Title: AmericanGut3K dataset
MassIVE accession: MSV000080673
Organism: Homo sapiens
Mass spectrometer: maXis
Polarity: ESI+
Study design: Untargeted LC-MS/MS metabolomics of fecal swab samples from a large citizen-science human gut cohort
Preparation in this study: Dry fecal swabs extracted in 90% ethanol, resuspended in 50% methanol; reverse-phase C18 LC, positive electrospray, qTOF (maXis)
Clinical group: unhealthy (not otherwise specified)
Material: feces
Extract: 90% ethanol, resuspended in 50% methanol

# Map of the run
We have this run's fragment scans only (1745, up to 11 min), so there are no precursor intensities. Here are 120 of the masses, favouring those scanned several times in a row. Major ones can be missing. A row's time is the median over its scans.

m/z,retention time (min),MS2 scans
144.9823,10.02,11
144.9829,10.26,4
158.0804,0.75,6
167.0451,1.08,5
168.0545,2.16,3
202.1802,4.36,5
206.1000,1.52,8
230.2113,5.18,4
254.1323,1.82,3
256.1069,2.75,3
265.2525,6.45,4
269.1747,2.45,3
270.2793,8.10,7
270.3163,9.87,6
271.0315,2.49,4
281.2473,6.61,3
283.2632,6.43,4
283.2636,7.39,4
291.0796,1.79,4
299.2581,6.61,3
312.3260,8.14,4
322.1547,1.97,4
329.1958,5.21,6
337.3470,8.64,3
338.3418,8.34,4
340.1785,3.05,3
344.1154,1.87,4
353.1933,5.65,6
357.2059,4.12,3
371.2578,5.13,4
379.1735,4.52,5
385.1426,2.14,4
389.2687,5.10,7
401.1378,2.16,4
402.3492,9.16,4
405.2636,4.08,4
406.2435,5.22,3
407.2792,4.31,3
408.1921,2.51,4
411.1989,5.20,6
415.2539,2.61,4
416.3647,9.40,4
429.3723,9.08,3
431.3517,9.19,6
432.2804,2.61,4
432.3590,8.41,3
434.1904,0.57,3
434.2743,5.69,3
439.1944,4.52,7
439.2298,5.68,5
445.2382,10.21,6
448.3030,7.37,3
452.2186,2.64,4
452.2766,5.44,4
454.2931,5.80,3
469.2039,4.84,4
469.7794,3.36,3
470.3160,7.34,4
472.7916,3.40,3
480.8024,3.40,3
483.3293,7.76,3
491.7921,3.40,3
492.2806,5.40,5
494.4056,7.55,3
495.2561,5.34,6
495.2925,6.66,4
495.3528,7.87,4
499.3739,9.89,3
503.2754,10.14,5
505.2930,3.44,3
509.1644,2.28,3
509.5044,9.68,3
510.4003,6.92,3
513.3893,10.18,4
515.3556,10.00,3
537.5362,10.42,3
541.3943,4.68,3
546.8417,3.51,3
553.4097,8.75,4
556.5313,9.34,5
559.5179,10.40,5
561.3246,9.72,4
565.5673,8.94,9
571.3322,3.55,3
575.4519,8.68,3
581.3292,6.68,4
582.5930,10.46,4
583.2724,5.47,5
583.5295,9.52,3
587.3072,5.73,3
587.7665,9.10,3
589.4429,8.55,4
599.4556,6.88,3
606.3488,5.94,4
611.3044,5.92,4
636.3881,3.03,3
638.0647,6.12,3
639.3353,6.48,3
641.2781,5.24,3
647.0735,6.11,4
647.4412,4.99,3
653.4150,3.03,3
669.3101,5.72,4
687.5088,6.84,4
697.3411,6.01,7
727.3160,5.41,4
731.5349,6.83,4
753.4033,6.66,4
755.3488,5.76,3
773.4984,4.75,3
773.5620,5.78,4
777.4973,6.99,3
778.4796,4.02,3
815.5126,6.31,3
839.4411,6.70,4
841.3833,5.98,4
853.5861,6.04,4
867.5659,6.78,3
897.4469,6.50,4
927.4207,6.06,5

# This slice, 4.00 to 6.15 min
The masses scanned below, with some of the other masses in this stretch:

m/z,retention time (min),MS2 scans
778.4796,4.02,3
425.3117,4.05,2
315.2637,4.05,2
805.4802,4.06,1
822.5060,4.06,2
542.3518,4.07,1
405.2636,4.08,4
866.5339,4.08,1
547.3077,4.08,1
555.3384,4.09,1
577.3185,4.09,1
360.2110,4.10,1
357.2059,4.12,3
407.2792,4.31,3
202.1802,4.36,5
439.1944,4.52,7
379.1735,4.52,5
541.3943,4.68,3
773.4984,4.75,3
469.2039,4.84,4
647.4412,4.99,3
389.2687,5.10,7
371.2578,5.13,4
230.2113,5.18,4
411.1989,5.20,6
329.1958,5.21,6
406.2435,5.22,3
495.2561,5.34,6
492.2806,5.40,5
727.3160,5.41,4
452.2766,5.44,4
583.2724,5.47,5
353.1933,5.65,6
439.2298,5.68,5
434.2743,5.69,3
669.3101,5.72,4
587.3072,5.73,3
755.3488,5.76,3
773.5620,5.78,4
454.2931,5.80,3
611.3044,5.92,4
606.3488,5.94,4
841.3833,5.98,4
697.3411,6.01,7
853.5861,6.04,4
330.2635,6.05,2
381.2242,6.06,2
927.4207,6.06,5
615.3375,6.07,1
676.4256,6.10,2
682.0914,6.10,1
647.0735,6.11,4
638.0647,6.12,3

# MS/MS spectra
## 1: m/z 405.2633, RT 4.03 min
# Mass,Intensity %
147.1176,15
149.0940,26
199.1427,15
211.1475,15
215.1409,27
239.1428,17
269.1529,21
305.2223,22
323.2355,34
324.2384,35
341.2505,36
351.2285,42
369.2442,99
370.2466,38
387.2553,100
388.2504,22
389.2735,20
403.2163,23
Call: Composition C24H37O5+; not identified further. This scan alone may not settle the call.

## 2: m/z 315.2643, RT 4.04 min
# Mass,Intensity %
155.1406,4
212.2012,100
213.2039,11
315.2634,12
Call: Composition C17H35N2O3+; not identified further. This scan alone may not settle the call.
Chance of each structure for C17H34N2O3 [M+H]+: 2-[3-(decanoylamino)propyl-dimethylazaniumyl]acetate, CCCCCCCCCC(=O)NCCC[N+](C)(C)CC(=O)[O-] (0.48); not listed (0.52)
Peak assignments: 212.2012 = C13H26NO+ loss of C4H9NO2; 315.2634 = C17H35N2O3+ (precursor)

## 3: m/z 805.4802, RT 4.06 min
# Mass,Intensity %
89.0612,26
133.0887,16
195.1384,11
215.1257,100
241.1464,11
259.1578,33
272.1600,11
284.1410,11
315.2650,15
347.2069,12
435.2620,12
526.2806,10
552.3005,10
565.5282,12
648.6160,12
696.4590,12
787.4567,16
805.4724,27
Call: Best ion formula, uncertain: C37H73O18+. Another ion of the same compound would help confirm this.

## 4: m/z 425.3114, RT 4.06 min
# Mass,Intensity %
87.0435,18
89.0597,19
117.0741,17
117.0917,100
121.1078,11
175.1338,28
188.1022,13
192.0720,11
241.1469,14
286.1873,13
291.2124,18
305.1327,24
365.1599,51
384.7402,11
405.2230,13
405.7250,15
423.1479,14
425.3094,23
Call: [M+H]+ of C21H44O8; best candidate, uncertain: PPG (7), CC(O)COC(C)COC(C)COC(C)COC(C)COC(C)COC(C)CO.

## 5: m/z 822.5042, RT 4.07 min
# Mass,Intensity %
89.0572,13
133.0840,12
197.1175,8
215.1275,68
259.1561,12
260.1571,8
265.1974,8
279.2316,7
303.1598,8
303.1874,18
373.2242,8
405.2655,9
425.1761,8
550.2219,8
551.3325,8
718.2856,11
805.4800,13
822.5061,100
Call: C37H76NO18+; most likely C37H72O18 as [M+NH4]+. No structure assigned. This scan alone may not settle the call.
Chance of each structure for C37H72O18 [M+NH4]+: O=C(O)CCCCCCCC(=O)OCCOCCOCCOCCOCCOCCOCCOCCOCCOCCOCCOCCOCCOCCO (in silico) (0.16); not listed (0.84)
Peak assignments: 197.1175 = C11H17O3+; 215.1275 = C11H19O4+; 259.1561 = C16H21NO2+•; 279.2316 = C18H31O2+; 303.1598 = C18H23O4+; 373.2242 = C22H31NO4+•; 405.2655 = C27H35NO2+•; 805.4800 = C37H73O18+ loss of NH3; 822.5061 = C37H76NO18+ (precursor)

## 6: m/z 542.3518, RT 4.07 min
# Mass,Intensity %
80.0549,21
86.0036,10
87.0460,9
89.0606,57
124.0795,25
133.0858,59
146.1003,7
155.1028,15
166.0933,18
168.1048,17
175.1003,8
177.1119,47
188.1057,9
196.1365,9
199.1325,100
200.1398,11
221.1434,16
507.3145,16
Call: Best ion formula, uncertain: C25H52NO11+. This scan alone may not settle the call.
Peak assignments: 89.0606 = C4H9O2+; 188.1057 = C12H14NO+; 199.1325 = C11H19O3+; 507.3145 = C25H47O10+ loss of H2O + NH3

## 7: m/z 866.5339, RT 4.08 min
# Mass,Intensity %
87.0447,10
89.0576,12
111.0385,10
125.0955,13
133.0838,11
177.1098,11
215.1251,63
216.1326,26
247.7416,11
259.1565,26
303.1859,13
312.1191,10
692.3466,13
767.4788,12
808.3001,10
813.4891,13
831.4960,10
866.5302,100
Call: Composition C39H80NO19+; not identified further. This scan alone may not settle the call.

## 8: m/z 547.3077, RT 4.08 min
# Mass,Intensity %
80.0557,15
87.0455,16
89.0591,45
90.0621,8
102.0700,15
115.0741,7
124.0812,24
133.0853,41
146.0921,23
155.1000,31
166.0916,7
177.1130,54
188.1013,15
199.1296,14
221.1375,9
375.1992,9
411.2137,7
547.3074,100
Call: Best ion formula, uncertain: C27H47O11+. This scan alone may not settle the call.

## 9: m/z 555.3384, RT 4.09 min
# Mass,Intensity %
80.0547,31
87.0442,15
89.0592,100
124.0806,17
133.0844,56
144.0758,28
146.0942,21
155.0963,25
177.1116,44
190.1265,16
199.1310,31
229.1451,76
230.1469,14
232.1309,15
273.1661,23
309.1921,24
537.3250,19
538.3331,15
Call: Losses from the precursor: H2O to 537.3250. Fragments with one fitting formula: 144.0758 C5H10N3O2+, 89.0592 C4H9O2+, 87.0442 C4H7O2+. Possible markers: 89.0592 (polyethylene glycol unit).

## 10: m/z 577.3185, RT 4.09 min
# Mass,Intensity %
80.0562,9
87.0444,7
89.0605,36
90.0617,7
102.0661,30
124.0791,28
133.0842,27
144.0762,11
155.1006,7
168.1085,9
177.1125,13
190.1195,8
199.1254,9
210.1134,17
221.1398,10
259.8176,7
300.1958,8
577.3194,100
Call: Best ion formula, uncertain: C28H49O12+. This scan alone may not settle the call.

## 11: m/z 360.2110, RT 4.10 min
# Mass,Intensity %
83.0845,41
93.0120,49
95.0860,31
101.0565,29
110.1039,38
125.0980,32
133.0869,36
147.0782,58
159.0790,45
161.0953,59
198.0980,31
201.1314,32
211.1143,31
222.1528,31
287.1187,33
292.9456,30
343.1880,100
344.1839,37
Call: Fragments with one fitting formula: 95.0860 C7H11+, 83.0845 C6H11+.

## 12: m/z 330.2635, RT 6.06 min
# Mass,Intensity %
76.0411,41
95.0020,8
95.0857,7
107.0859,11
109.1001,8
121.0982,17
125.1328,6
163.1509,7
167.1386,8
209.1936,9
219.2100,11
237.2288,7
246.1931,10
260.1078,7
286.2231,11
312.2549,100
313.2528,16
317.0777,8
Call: Composition C18H36NO4+; not identified further.

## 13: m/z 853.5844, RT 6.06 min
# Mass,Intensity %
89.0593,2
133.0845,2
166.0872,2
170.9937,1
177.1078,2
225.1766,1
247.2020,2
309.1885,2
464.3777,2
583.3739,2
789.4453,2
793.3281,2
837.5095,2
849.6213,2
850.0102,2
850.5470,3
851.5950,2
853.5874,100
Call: Best ion formula, uncertain: C42H86NaO15+. Another ion of the same compound would help confirm this.

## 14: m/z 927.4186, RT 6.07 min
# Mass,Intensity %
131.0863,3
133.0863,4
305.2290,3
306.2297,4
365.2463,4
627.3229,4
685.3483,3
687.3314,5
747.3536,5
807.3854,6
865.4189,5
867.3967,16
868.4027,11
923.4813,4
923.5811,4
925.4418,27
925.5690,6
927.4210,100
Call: Best ion formula, uncertain: C43H68NaO20+.
Peak assignments: 627.3229 = C28H51O15+; 685.3483 = C27H57O19+; 687.3314 = C35H52NaO12+; 747.3536 = C37H56NaO14+ loss of C6H12O6; 865.4189 = C42H66NaO17+ loss of CH2O3; 867.3967 = C41H64NaO18+ loss of C2H4O2; 927.4210 = C43H68NaO20+ (precursor)

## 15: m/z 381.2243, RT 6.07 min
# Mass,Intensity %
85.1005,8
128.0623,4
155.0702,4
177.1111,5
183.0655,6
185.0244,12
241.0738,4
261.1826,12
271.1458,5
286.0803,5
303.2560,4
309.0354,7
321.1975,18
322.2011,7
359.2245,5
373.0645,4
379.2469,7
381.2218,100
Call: Best ion formula, uncertain: C19H34NaO6+. This scan alone may not settle the call.

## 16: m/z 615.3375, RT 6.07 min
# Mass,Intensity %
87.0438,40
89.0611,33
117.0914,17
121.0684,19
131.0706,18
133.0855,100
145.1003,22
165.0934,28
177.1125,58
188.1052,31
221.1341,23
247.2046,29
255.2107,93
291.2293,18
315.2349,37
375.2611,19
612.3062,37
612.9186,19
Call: Best ion formula, uncertain: C31H51O12+. This scan alone may not settle the call.

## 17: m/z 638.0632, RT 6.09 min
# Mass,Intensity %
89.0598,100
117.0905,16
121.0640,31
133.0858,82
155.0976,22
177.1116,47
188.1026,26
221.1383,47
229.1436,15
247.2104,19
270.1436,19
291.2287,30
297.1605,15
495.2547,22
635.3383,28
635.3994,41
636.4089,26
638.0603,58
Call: Fragments with one fitting formula: 89.0598 C4H9O2+. Possible markers: 89.0598 (polyethylene glycol unit).

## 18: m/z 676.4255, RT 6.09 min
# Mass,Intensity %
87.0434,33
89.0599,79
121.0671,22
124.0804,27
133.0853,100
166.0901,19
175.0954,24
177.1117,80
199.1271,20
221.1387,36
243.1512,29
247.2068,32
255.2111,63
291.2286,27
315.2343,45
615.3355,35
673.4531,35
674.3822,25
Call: C34H62NO12+; most likely C34H58O12 as [M+NH4]+. No structure assigned.

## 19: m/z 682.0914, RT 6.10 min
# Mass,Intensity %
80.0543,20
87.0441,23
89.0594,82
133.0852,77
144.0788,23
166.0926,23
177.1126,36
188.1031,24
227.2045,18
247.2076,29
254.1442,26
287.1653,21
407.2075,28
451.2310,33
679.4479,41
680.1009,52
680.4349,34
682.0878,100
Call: Fragments with one fitting formula: 89.0594 C4H9O2+, 87.0441 C4H7O2+. Possible markers: 89.0594 (polyethylene glycol unit).

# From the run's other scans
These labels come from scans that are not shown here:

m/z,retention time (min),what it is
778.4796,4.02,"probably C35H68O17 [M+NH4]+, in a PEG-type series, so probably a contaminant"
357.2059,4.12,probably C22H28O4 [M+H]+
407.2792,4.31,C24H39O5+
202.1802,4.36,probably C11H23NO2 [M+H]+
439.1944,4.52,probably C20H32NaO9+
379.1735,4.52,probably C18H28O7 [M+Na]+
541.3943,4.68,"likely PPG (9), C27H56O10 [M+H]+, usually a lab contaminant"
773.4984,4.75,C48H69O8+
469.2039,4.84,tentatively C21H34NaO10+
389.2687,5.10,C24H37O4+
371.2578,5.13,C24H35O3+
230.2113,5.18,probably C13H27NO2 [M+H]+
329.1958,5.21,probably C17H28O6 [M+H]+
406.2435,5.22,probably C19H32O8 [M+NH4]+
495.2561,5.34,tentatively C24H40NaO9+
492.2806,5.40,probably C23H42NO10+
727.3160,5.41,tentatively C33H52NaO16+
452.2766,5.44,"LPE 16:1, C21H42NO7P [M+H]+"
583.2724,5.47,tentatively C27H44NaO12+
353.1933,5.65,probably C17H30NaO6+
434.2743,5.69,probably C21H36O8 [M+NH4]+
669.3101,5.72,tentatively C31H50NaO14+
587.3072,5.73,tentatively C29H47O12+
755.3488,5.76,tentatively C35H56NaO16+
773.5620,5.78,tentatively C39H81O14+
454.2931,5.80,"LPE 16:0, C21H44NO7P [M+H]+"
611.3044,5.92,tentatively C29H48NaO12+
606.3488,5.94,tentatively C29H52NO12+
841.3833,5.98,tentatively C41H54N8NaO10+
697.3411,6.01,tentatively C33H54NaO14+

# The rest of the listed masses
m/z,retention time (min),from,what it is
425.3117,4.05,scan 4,"tentatively PPG (7), C21H44O8 [M+H]+, usually a lab contaminant"
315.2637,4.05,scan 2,probably C17H35N2O3+
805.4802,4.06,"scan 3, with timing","probably [M+H]+ of the molecule that gives 822.5060 (C37H72O18), in a PEG-type series, so probably a contaminant"
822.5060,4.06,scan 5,"probably C37H72O18 [M+NH4]+, in a PEG-type series, so probably a contaminant"
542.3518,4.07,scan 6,tentatively C25H52NO11+
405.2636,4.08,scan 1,probably C24H37O5+
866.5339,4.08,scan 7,"probably C39H80NO19+, in a PEG-type series, so probably a contaminant"
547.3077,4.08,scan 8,tentatively C27H47O11+
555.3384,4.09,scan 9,no label
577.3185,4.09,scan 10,tentatively C28H49O12+
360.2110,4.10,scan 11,no label
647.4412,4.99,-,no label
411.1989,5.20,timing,probably [M+Na]+ of the molecule that gives 406.2435 (C19H32O8)
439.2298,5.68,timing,probably [M+Na]+ of the molecule that gives 434.2743 (C21H36O8)
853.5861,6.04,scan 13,tentatively C42H86NaO15+
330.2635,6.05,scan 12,probably C18H36NO4+
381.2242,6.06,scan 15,tentatively C19H34NaO6+
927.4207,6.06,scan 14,tentatively C43H68NaO20+
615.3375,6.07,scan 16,tentatively C31H51O12+
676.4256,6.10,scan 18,"probably C34H58O12 [M+NH4]+, in a PEG-type series, so probably a contaminant"
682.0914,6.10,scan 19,no label
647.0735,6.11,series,"probably a PEG-type polymer or detergent, in a series 44.026 Da apart in neutral mass"
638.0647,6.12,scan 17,no label

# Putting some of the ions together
- At 4.06 min, 2 masses probably come from one molecule, C37H72O18, in a PEG-type series, so probably a contaminant: 822.5060 [M+NH4]+ and 805.4802 [M+H]+.
- At 5.22 min, 2 masses probably come from one molecule, C19H32O8: 406.2435 [M+NH4]+ and 411.1989 [M+Na]+.
- At 5.69 min, 2 masses probably come from one molecule, C21H36O8: 434.2743 [M+NH4]+ and 439.2298 [M+Na]+.